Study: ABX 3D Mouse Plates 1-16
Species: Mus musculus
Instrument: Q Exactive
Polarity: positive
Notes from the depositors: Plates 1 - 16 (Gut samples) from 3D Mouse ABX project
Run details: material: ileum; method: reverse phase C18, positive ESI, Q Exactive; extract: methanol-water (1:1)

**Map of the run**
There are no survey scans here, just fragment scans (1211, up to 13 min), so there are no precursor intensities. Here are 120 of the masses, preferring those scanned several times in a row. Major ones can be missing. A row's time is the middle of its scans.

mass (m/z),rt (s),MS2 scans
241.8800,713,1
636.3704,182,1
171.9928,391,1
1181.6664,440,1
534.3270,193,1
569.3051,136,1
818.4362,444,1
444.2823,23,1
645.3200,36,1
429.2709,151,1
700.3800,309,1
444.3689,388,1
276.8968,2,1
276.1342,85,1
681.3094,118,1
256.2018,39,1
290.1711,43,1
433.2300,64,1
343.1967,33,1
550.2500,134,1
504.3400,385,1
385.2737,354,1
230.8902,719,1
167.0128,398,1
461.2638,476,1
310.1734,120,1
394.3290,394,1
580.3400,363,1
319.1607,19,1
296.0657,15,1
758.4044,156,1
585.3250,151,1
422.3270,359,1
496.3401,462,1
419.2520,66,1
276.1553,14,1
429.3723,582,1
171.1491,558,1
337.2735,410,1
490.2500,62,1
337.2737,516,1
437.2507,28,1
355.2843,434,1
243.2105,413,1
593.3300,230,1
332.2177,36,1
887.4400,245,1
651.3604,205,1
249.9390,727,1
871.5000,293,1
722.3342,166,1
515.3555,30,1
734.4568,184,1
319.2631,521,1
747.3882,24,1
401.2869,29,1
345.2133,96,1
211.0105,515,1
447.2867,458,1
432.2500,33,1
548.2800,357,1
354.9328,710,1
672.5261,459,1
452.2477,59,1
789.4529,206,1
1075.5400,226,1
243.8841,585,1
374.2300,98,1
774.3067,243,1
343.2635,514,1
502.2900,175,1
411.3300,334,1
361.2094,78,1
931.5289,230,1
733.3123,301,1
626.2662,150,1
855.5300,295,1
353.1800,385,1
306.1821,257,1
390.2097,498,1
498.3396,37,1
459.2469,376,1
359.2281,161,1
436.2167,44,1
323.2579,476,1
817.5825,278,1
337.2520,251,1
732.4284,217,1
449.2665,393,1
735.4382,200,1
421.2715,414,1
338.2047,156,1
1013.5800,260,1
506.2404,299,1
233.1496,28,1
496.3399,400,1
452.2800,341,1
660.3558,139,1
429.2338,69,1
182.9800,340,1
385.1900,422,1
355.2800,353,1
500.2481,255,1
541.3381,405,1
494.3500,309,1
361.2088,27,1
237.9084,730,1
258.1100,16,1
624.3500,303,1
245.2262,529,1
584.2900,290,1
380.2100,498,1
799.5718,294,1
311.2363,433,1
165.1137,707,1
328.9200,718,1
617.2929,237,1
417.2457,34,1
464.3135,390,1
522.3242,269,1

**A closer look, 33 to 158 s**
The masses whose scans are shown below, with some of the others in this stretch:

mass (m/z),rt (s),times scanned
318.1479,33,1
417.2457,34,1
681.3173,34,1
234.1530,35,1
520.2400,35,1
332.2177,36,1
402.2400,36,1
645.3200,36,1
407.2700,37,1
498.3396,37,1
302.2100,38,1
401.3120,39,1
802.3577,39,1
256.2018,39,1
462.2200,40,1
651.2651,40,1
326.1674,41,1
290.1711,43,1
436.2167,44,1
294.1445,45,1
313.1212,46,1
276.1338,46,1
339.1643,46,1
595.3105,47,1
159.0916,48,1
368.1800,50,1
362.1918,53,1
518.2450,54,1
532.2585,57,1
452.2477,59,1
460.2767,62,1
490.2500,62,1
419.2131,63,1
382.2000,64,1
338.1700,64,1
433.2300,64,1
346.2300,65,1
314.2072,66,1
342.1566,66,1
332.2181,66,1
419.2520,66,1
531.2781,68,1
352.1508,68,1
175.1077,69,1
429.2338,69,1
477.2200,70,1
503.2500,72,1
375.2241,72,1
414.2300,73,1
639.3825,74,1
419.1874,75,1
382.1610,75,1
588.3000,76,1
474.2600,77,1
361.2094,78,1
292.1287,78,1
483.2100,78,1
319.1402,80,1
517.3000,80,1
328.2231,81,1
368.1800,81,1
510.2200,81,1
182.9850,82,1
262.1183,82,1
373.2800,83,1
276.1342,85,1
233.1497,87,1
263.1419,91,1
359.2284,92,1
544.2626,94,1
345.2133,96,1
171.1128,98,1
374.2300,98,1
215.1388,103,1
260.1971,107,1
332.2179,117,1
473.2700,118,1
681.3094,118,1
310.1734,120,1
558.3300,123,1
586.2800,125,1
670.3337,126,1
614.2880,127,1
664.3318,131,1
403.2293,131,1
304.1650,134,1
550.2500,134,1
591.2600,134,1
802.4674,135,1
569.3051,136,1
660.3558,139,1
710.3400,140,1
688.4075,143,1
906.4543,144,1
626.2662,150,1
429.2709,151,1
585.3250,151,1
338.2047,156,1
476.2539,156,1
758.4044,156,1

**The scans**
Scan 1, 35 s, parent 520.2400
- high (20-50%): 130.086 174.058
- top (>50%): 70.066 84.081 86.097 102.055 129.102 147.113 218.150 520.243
Likely formula C21H37N5O8S ([M+H]+, ion C21H38N5O8S+). Estimated probability 0.98. Class: Polypeptides.
Peak formulas, by exact mass:
70.066 = C4H8N+
84.081 = C5H10N+
86.097 = C5H12N+
102.055 = C4H8NO2+
129.102 = C6H13N2O+
130.086 = C6H12NO2+
147.113 = C6H15N2O2+
174.058 = C7H12NO2S+
218.150 = C9H20N3O3+
520.243 = precursor
Candidates for C21H37N5O8S [M+H]+, with the chance of each:
CSCCC(NC(C)=O)C(=O)NC(CCC(=O)O)C(=O)NC(C)C(=O)NC(CCCCN)C(=O)O (in silico) (0.22)
none of these (0.78)

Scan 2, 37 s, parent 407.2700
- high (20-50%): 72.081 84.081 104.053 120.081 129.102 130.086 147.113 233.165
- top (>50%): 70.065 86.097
Low-mass fragments fit 147.113 C6H15N2O2+, 130.086 C6H12NO2+, 129.102 C6H13N2O+, 120.081 C8H10N+, 86.097 C5H12N+, 84.081 C5H10N+, 72.081 C4H10N+, 70.065 C4H8N+. Often a marker: 120.081 (phenylalanine immonium), 86.097 (leucine or isoleucine immonium), 84.081 (lysine or pipecolate immonium); isomers are possible. Tentative formulas, best first: C26H35N2O2+, score 0.26.

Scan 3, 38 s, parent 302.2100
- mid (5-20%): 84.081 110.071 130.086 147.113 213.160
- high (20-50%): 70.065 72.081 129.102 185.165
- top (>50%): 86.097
Low-mass fragments fit 130.086 C6H12NO2+, 110.071 C5H8N3+, 86.097 C5H12N+, 84.081 C5H10N+, 72.081 C4H10N+, 70.065 C4H8N+. Often a marker: 86.097 (leucine or isoleucine immonium), 84.081 (lysine or pipecolate immonium), 70.065 (proline immonium); isomers are possible.

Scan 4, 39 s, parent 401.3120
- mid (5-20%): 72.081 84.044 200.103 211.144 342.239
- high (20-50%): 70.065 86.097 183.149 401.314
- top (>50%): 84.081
Ion formula probably C20H41N4O4+. Estimated probability 0.74.
Peak formulas, by exact mass:
70.065 = C4H8N+
72.081 = C4H10N+
84.044 = C4H6NO+
84.081 = C5H10N+
86.097 = C5H12N+
183.149 = C10H19N2O+
200.103 = C8H14N3O3+
211.144 = C11H19N2O2+
342.239 = C17H32N3O4+ loss of C3H9N
401.314 = precursor

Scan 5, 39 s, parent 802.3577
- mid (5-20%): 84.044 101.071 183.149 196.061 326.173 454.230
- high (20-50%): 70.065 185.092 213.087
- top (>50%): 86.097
Likely formula C32H51N9O15 ([M+H]+, ion C32H52N9O15+). Estimated probability 0.76.
Peak formulas, by exact mass:
70.065 = C4H8N+
84.044 = C4H6NO+
86.097 = C5H12N+
101.071 = C4H9N2O+
183.149 = C10H19N2O+
185.092 = C8H13N2O3+
196.061 = C9H10NO4+
213.087 = C9H13N2O4+
326.173 = C16H20N7O+
Candidates for C32H51N9O15 [M+H]+, with the chance of each:
CCC(C)C(NC(=O)C1CCCN1C(=O)C(N)CC(=O)O)C(=O)NC(CCC(N)=O)C(=O)NC(CC(N)=O)C(=O)NC(C(=O)NC(CC(=O)O)C(=O)O)C(C)O (in silico) (0.17)
none of these (0.83)

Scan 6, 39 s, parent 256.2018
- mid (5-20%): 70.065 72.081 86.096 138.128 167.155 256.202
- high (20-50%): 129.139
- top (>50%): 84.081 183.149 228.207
Ion formula probably C13H26N3O2+. Estimated probability 0.71.
Peak formulas, by exact mass:
70.065 = C4H8N+
72.081 = C4H10N+
84.081 = C5H10N+
86.096 = C5H12N+
129.139 = C7H17N2+
138.128 = C9H16N+
167.155 = C10H19N2+ loss of C3H7NO2
183.149 = C10H19N2O+ loss of C3H7NO
228.207 = C12H26N3O+ loss of CO
256.202 = precursor

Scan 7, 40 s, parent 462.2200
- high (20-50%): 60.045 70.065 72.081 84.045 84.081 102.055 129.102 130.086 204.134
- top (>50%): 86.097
Ion formula probably C18H32N5O9+. Estimated probability 0.72.
Peak formulas, by exact mass:
60.045 = C2H6NO+
70.065 = C4H8N+
72.081 = C4H10N+
84.045 = C4H6NO+
84.081 = C5H10N+
86.097 = C5H12N+
102.055 = C4H8NO2+
129.102 = C6H13N2O+
130.086 = C6H12NO2+
204.134 = C8H18N3O3+

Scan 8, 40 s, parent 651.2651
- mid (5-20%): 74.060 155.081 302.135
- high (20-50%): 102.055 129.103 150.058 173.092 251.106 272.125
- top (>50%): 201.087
Ion formula probably C25H43N6O12S+. Estimated probability 0.62.
Peak formulas, by exact mass:
74.060 = C3H8NO+
102.055 = C4H8NO2+
129.103 = C6H13N2O+
150.058 = C5H12NO2S+
155.081 = C7H11N2O2+
173.092 = C7H13N2O3+
201.087 = C8H13N2O4+
272.125 = C11H18N3O5+
302.135 = C12H20N3O6+

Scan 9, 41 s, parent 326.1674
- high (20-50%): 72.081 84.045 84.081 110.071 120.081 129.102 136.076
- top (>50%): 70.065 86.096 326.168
Ion formula probably C13H25N3NaO5+. Estimated probability 0.80.
Peak formulas, by exact mass:
70.065 = C4H8N+
72.081 = C4H10N+
84.045 = C4H6NO+
84.081 = C5H10N+
86.096 = C5H12N+
110.071 = C5H8N3+
120.081 = C8H10N+
129.102 = C6H13N2O+
136.076 = C8H10NO+
326.168 = precursor

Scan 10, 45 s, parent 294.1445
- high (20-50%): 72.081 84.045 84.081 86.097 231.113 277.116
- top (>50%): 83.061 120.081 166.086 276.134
The ion is C14H20N3O4+. Estimated probability 1.00. Class: Carboxylic acids and derivatives.
Peak formulas, by exact mass:
72.081 = C4H10N+
83.061 = C4H7N2+
84.045 = C4H6NO+
84.081 = C5H10N+
86.097 = C5H12N+
120.081 = C8H10N+
166.086 = C9H12NO2+
231.113 = C13H15N2O2+ loss of CH5NO2
276.134 = C14H18N3O3+ loss of H2O

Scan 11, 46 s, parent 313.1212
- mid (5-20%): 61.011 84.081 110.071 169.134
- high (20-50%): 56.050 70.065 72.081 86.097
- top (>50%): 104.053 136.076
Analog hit: H-Met-Phe-OH | CSCCC(N)C(=O)NC(Cc1ccccc1)C(=O)O | [M+H]+ | delta +15.9949 | +O. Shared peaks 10, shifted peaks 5. Formula C14H20N2O4S, [M+H]+. Treat the relationship as a lead only.
Peak formulas, by exact mass:
56.050 = C3H6N+
61.011 = C2H5S+
70.065 = C4H8N+
72.081 = C4H10N+
84.081 = C5H10N+
86.097 = C5H12N+
104.053 = C4H10NS+
136.076 = C8H10NO+

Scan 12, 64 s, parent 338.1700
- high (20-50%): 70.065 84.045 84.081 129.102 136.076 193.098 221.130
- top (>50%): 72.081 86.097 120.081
Likely formula C16H23N3O5 ([M+H]+, ion C16H24N3O5+). Estimated probability 0.91.
Peak formulas, by exact mass:
70.065 = C4H8N+
72.081 = C4H10N+
84.045 = C4H6NO+
84.081 = C5H10N+
86.097 = C5H12N+
120.081 = C8H10N+
129.102 = C6H13N2O+
136.076 = C8H10NO+
193.098 = C10H13N2O2+
221.130 = C12H17N2O2+

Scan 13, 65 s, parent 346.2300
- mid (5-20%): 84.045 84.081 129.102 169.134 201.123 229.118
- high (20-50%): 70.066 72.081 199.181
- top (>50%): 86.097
Low-mass fragments fit 129.102 C6H13N2O+, 86.097 C5H12N+, 84.081 C5H10N+, 84.045 C4H6NO+, 72.081 C4H10N+, 70.066 C4H8N+. Often a marker: 86.097 (leucine or isoleucine immonium), 70.066 (proline immonium); isomers are possible.

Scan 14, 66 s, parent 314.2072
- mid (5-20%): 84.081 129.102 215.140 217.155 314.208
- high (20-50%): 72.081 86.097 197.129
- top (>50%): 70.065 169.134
Tentatively Pro-Val-Val, CC(C)C(NC(=O)C(NC(=O)C1CCCN1)C(C)C)C(=O)O or a related isomer (C15H27N3O4, [M+H]+). Estimated probability 0.62.
Peak formulas, by exact mass:
70.065 = C4H8N+
72.081 = C4H10N+
84.081 = C5H10N+
86.097 = C5H12N+
129.102 = C6H13N2O+
169.134 = C9H17N2O+
197.129 = C10H17N2O2+
215.140 = C10H19N2O3+ loss of C5H9NO
217.155 = C10H21N2O3+ loss of C5H7NO
314.208 = precursor

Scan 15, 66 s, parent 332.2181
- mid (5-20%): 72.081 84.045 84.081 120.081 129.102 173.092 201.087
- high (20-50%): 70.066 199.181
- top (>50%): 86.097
Likely formula C15H29N3O5 ([M+H]+, ion C15H30N3O5+). Estimated probability 0.99.
Peak formulas, by exact mass:
70.066 = C4H8N+
72.081 = C4H10N+
84.045 = C4H6NO+
84.081 = C5H10N+
86.097 = C5H12N+
120.081 = C8H10N+
129.102 = C6H13N2O+
173.092 = C7H13N2O3+
199.181 = C11H23N2O+
201.087 = C8H13N2O4+
Candidates for C15H29N3O5 [M+H]+, with the chance of each:
Leu-Leu-Ser, CC(C)CC(N)C(=O)NC(CC(C)C)C(=O)NC(CO)C(=O)O (0.15)
Ile-Leu-Ser, CCC(C)C(N)C(=O)NC(CC(C)C)C(=O)NC(CO)C(=O)O (0.07)
Leu-Ile-Ser, CCC(C)C(NC(=O)C(N)CC(C)C)C(=O)NC(CO)C(=O)O (0.06)
none of these (0.72)

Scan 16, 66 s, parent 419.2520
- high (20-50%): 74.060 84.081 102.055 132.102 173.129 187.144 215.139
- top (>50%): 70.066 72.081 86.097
Ion formula probably C18H35N4O7+. Estimated probability 0.69.
Peak formulas, by exact mass:
70.066 = C4H8N+
72.081 = C4H10N+
74.060 = C3H8NO+
84.081 = C5H10N+
86.097 = C5H12N+
102.055 = C4H8NO2+
132.102 = C6H14NO2+
173.129 = C8H17N2O2+
187.144 = C9H19N2O2+
215.139 = C10H19N2O3+

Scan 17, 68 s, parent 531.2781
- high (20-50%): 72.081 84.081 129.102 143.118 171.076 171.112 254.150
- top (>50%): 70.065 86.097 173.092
Ion formula probably C22H39N6O9+. The call may need more than this one scan. Estimated probability 0.66.
Peak formulas, by exact mass:
70.065 = C4H8N+
72.081 = C4H10N+
84.081 = C5H10N+
86.097 = C5H12N+
129.102 = C6H13N2O+
143.118 = C7H15N2O+
171.076 = C7H11N2O3+
171.112 = C8H15N2O2+
173.092 = C7H13N2O3+
254.150 = C12H20N3O3+

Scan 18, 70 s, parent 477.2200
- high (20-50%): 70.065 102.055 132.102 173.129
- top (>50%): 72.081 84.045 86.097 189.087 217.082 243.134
Ion formula probably C23H30N6NaO4+. This ion alone may not settle the call. Estimated probability 0.68.
Peak formulas, by exact mass:
70.065 = C4H8N+
72.081 = C4H10N+
84.045 = C4H6NO+
86.097 = C5H12N+
102.055 = C4H8NO2+
132.102 = C6H14NO2+
173.129 = C8H17N2O2+

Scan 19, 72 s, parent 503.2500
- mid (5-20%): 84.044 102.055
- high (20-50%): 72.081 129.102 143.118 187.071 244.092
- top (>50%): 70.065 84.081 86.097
Low-mass fragments fit 129.102 C6H13N2O+, 102.055 C4H8NO2+, 86.097 C5H12N+, 84.081 C5H10N+, 84.044 C4H6NO+, 72.081 C4H10N+, 70.065 C4H8N+. Often a marker: 86.097 (leucine or isoleucine immonium), 84.081 (lysine or pipecolate immonium), 84.044 (glutamate or glutamine fragment); isomers are possible. Tentative formulas, best first: C25H35N4O7+, score 0.12.

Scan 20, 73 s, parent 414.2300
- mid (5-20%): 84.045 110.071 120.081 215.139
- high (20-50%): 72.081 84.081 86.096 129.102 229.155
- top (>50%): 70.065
Low-mass fragments fit 120.081 C8H10N+, 110.071 C5H8N3+, 86.096 C5H12N+, 84.081 C5H10N+, 84.045 C4H6NO+, 72.081 C4H10N+, 70.065 C4H8N+. Often a marker: 110.071 (histidine immonium), 86.096 (leucine or isoleucine immonium), 84.081 (lysine or pipecolate immonium); isomers are possible.

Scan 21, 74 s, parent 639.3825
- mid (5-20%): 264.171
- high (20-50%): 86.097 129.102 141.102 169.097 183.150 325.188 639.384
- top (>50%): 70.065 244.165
Tentatively CC(C)CC(NC(=O)C1CCCN1C(=O)C(C)N)C(=O)NC(CC(N)=O)C(=O)N1CCCC1C(=O)NC(CCCCN)C(=O)O or a related isomer (C29H50N8O8, [M+H]+). Estimated probability 0.52. Class: Peptidomimetics.
Peak formulas, by exact mass:
70.065 = C4H8N+
86.097 = C5H12N+
129.102 = C6H13N2O+
141.102 = C7H13N2O+
169.097 = C8H13N2O2+
183.150 = C10H19N2O+
244.165 = C11H22N3O3+
264.171 = C14H22N3O2+
639.384 = precursor
Candidates for C29H50N8O8 [M+H]+, with the chance of each:
CC(C)CC(NC(=O)C1CCCN1C(=O)C(C)N)C(=O)NC(CC(N)=O)C(=O)N1CCCC1C(=O)NC(CCCCN)C(=O)O (0.28)
none of these (0.72)

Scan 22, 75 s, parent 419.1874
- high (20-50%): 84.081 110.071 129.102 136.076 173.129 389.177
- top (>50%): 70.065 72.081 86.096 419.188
Mass differences fit CH2O to 389.177. Low-mass fragments fit 173.129 C8H17N2O2+, 136.076 C8H10NO+, 129.102 C6H13N2O+, 110.071 C5H8N3+, 86.096 C5H12N+, 84.081 C5H10N+, 72.081 C4H10N+, 70.065 C4H8N+. Often a marker: 136.076 (tyrosine immonium), 110.071 (histidine immonium), 86.096 (leucine or isoleucine immonium); isomers are possible.

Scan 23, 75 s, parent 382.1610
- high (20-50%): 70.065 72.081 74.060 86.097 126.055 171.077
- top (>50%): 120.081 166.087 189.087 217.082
Likely formula C17H23N3O7 ([M+H]+, ion C17H24N3O7+). Estimated probability 0.99.
Peak formulas, by exact mass:
70.065 = C4H8N+
72.081 = C4H10N+
74.060 = C3H8NO+
86.097 = C5H12N+
120.081 = C8H10N+
126.055 = C6H8NO2+
166.087 = C9H12NO2+
171.077 = C7H11N2O3+
189.087 = C7H13N2O4+
217.082 = C8H13N2O5+
Candidates for C17H23N3O7 [M+H]+, with the chance of each:
Thr-Asp-Phe, CC(O)C(N)C(=O)NC(CC(=O)O)C(=O)NC(Cc1ccccc1)C(=O)O (0.11)
Asp-Thr-Phe, CC(O)C(NC(=O)C(N)CC(=O)O)C(=O)NC(Cc1ccccc1)C(=O)O (0.07)
Glu-Ser-Phe, NC(CCC(=O)O)C(=O)NC(CO)C(=O)NC(Cc1ccccc1)C(=O)O (0.03)
none of these (0.79)

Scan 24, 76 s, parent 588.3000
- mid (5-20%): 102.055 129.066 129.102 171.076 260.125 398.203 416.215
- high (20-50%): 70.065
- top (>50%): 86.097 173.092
Low-mass fragments fit 173.092 C7H13N2O3+, 171.076 C7H11N2O3+, 129.102 C6H13N2O+, 129.066 C5H9N2O2+, 102.055 C4H8NO2+, 86.097 C5H12N+, 70.065 C4H8N+. Often a marker: 86.097 (leucine or isoleucine immonium), 70.065 (proline immonium); isomers are possible.

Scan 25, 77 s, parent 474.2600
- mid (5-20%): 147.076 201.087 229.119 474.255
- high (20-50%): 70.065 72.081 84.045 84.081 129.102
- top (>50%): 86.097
Low-mass fragments fit 147.076 C5H11N2O3+, 129.102 C6H13N2O+, 86.097 C5H12N+, 84.081 C5H10N+, 84.045 C4H6NO+, 72.081 C4H10N+, 70.065 C4H8N+. Often a marker: 86.097 (leucine or isoleucine immonium), 84.081 (lysine or pipecolate immonium), 84.045 (glutamate or glutamine fragment); isomers are possible. Tentative formulas, best first: C25H36N3O6+, score 0.39.

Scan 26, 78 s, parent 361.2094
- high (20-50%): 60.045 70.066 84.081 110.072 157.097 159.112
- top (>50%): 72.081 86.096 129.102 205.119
Likely formula C15H28N4O6 ([M+H]+, ion C15H29N4O6+). Estimated probability 0.80.
Peak formulas, by exact mass:
60.045 = C2H6NO+
70.066 = C4H8N+
72.081 = C4H10N+
84.081 = C5H10N+
86.096 = C5H12N+
110.072 = C5H8N3+
129.102 = C6H13N2O+
157.097 = C7H13N2O2+
159.112 = C7H15N2O2+
205.119 = C8H17N2O4+
Candidates for C15H28N4O6 [M+H]+, with the chance of each:
CC(C)C(NC(=O)C(CO)NC(=O)C(NC(=O)CN)C(C)C)C(=O)O (in silico) (0.17)
none of these (0.83)

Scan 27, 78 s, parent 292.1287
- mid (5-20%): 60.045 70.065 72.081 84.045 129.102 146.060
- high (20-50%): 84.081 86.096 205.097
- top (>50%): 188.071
Likely NC(CO)C(=O)NC(Cc1c[nH]c2ccccc12)C(=O)O or a close isomer (C14H17N3O4, [M+H]+). Estimated probability 0.73. Class: Carboxylic acids and derivatives.
Peak formulas, by exact mass:
60.045 = C2H6NO+
70.065 = C4H8N+
72.081 = C4H10N+
84.045 = C4H6NO+
84.081 = C5H10N+
86.096 = C5H12N+
129.102 = C6H13N2O+
146.060 = C9H8NO+
188.071 = C11H10NO2+
205.097 = C11H13N2O2+ loss of C3H5NO2

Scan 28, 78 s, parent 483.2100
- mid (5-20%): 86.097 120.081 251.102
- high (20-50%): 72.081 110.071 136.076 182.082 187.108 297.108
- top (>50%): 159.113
Likely formula C21H30N4O9 ([M+H]+, ion C21H31N4O9+). Estimated probability 0.79.
Peak formulas, by exact mass:
72.081 = C4H10N+
86.097 = C5H12N+
110.071 = C5H8N3+
120.081 = C8H10N+
136.076 = C8H10NO+
159.113 = C7H15N2O2+
182.082 = C9H12NO3+
187.108 = C8H15N2O3+
251.102 = C12H15N2O4+
297.108 = C13H17N2O6+

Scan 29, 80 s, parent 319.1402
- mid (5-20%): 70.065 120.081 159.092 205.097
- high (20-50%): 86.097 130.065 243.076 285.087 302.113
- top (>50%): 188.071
Likely Asn-Trp, NC(=O)CC(N)C(=O)NC(Cc1c[nH]c2ccccc12)C(=O)O or a close isomer (C15H18N4O4, [M+H]+). Estimated probability 0.74. Class: Carboxylic acids and derivatives.
Peak formulas, by exact mass:
70.065 = C4H8N+
86.097 = C5H12N+
120.081 = C8H10N+
130.065 = C9H8N+
159.092 = C10H11N2+
188.071 = C11H10NO2+
205.097 = C11H13N2O2+
243.076 = C13H11N2O3+ loss of C2H8N2O
302.113 = C15H16N3O4+ loss of NH3

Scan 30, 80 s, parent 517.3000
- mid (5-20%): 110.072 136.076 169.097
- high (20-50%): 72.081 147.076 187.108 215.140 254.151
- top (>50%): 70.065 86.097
Ion formula probably C22H41N6O8+. Estimated probability 0.73. Class: Carboxylic acids and derivatives.
Peak formulas, by exact mass:
70.065 = C4H8N+
72.081 = C4H10N+
86.097 = C5H12N+
110.072 = C5H8N3+
136.076 = C8H10NO+
147.076 = C5H11N2O3+
169.097 = C8H13N2O2+
187.108 = C8H15N2O3+
215.140 = C10H19N2O3+
254.151 = C14H22O4+•

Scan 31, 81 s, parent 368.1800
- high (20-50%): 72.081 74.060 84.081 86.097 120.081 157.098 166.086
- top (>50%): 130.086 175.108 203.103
Tentatively Thr-Thr-Phe, CC(O)C(N)C(=O)NC(C(=O)NC(Cc1ccccc1)C(=O)O)C(C)O or a related isomer (C17H25N3O6, [M+H]+). Estimated probability 0.68. Class: Polypeptides.
Peak formulas, by exact mass:
72.081 = C4H10N+
74.060 = C3H8NO+
84.081 = C5H10N+
86.097 = C5H12N+
120.081 = C8H10N+
130.086 = C6H12NO2+
157.098 = C7H13N2O2+
166.086 = C9H12NO2+
175.108 = C7H15N2O3+
203.103 = C8H15N2O4+

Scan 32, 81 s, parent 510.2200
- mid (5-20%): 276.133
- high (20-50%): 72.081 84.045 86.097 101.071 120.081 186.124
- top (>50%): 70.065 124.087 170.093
Likely formula C22H31N5O9 ([M+H]+, ion C22H32N5O9+). A better scan would help confirm this. Estimated probability 0.75.
Peak formulas, by exact mass:
70.065 = C4H8N+
72.081 = C4H10N+
84.045 = C4H6NO+
86.097 = C5H12N+
101.071 = C4H9N2O+
120.081 = C8H10N+
124.087 = C6H10N3+
170.093 = C7H12N3O2+
186.124 = C8H16N3O2+
276.133 = C14H18N3O3+
Candidates for C22H31N5O9 [M+H]+, with the chance of each:
CC(=O)NC(CO)C(=O)NC(CCC(N)=O)C(=O)NC(C)C(=O)NC(Cc1ccc(O)cc1)C(=O)O (in silico) (0.10)
none of these (0.90)

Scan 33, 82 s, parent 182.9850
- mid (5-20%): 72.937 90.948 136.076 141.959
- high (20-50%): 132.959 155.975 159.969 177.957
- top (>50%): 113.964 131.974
Likely inorganic or metal-containing ion. Estimated probability 0.80.

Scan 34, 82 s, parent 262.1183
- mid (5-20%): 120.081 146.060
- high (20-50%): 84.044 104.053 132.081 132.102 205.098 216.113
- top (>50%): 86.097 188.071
Likely Glycyl-tryptophan, NCC(=O)NC(Cc1c[nH]c2ccccc12)C(=O)O or a close isomer (C13H15N3O3, [M+H]+). Estimated probability 0.74. Class: Carboxylic acids and derivatives.
Peak formulas, by exact mass:
84.044 = C4H6NO+
86.097 = C5H12N+
120.081 = C8H10N+
132.081 = C9H10N+
146.060 = C9H8NO+
188.071 = C11H10NO2+ loss of C2H6N2O
205.098 = C11H13N2O2+ loss of C2H3NO
216.113 = C12H14N3O+ loss of CH2O2

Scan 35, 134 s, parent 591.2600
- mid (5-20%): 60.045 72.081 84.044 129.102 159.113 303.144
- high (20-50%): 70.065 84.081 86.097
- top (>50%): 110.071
Ion formula probably C26H36N7O9+. What was isolated is the M+1 isotope of that ion. Estimated probability 0.74.

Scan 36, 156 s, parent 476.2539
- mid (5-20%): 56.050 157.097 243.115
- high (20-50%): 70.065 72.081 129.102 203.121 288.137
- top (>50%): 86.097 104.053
Likely formula C20H37N5O6S ([M+H]+, ion C20H38N5O6S+). Estimated probability 0.96.
Peak formulas, by exact mass:
56.050 = C3H6N+
70.065 = C4H8N+
72.081 = C4H10N+
86.097 = C5H12N+
104.053 = C4H10NS+
129.102 = C6H13N2O+
157.097 = C7H13N2O2+
203.121 = C9H19N2OS+
288.137 = C12H22N3O3S+

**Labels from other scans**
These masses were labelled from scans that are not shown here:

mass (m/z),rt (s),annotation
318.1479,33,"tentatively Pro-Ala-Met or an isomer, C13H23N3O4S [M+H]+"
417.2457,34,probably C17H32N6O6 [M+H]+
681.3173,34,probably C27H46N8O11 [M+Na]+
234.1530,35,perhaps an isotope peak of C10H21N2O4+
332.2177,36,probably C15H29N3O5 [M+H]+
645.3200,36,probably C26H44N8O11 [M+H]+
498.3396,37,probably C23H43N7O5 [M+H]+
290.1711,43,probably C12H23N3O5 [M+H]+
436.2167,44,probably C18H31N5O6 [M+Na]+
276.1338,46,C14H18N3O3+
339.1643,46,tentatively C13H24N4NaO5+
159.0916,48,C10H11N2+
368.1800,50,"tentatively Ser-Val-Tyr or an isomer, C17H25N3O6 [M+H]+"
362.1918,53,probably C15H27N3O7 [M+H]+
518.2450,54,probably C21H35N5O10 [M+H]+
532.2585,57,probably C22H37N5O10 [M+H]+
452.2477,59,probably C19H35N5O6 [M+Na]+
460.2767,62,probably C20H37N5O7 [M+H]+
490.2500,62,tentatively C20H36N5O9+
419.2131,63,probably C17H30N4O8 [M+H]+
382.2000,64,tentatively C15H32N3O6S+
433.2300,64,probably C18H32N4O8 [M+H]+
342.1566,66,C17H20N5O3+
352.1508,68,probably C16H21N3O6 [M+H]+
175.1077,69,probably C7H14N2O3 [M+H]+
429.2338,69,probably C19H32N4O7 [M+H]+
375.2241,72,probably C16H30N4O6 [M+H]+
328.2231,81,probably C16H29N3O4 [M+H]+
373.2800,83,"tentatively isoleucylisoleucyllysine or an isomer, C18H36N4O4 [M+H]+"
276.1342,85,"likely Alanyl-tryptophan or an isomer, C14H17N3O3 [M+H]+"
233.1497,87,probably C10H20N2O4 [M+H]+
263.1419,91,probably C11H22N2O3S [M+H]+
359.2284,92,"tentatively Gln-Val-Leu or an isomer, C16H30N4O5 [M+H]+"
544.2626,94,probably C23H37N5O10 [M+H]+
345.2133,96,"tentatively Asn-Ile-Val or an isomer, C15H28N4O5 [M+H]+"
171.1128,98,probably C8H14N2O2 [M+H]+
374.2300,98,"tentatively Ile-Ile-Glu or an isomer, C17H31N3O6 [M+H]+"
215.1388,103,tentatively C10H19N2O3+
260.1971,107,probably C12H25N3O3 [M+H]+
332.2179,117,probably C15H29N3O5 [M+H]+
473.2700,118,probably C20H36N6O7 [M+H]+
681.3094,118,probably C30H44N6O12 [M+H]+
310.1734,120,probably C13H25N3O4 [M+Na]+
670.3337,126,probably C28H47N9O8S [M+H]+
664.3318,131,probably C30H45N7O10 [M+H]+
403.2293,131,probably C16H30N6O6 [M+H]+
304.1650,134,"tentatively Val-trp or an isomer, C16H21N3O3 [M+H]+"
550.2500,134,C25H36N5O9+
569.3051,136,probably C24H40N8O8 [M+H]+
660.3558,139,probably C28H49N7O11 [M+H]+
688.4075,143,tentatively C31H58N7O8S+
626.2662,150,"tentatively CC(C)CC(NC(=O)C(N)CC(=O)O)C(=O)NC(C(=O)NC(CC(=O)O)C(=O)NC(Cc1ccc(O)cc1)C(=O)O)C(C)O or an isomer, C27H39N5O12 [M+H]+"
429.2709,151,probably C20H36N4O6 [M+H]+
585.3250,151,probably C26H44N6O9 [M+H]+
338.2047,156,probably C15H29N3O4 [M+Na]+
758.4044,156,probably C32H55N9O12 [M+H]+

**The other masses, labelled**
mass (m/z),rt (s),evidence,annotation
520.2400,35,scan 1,probably C21H37N5O8S [M+H]+
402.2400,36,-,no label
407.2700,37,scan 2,no label
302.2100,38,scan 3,no label
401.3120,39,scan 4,tentatively C20H41N4O4+
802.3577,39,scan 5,probably C32H51N9O15 [M+H]+
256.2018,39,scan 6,tentatively C13H26N3O2+
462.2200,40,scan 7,tentatively C18H32N5O9+
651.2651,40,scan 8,tentatively C25H43N6O12S+
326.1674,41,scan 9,tentatively C13H25N3NaO5+
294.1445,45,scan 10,C14H20N3O4+
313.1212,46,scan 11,probably C14H20N2O4S [M+H]+
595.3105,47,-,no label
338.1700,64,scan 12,probably C16H23N3O5 [M+H]+
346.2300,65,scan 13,no label
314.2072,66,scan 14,"tentatively Pro-Val-Val or an isomer, C15H27N3O4 [M+H]+"
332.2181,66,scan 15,probably C15H29N3O5 [M+H]+
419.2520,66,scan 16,tentatively C18H35N4O7+
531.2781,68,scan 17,tentatively C22H39N6O9+
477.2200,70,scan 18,tentatively C23H30N6NaO4+
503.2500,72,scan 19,no label
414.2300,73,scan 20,no label
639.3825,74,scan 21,"tentatively CC(C)CC(NC(=O)C1CCCN1C(=O)C(C)N)C(=O)NC(CC(N)=O)C(=O)N1CCCC1C(=O)NC(CCCCN)C(=O)O or an isomer, C29H50N8O8 [M+H]+"
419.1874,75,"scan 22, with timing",probably [M+2Na-H]+ of the molecule that gives 375.2241 (C16H30N4O6)
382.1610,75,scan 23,probably C17H23N3O7 [M+H]+
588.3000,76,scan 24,no label
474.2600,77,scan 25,no label
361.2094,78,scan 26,probably C15H28N4O6 [M+H]+
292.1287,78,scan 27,"likely NC(CO)C(=O)NC(Cc1c[nH]c2ccccc12)C(=O)O or an isomer, C14H17N3O4 [M+H]+"
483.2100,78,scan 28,probably C21H30N4O9 [M+H]+
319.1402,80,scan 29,"likely Asn-Trp or an isomer, C15H18N4O4 [M+H]+"
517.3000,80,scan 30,tentatively C22H41N6O8+
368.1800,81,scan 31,"tentatively Thr-Thr-Phe or an isomer, C17H25N3O6 [M+H]+"
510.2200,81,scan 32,probably C22H31N5O9 [M+H]+
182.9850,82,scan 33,probably an inorganic or metal-containing ion
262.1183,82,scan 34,"likely Glycyl-tryptophan or an isomer, C13H15N3O3 [M+H]+"
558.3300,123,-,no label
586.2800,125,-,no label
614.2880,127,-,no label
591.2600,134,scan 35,perhaps an isotope peak of C26H36N7O9+
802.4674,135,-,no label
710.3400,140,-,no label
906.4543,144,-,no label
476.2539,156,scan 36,probably C20H37N5O6S [M+H]+

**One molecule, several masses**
- At 72 s, 2 masses probably come from one molecule, C16H30N4O6: 375.2241 [M+H]+ and 419.1874 [M+2Na-H]+.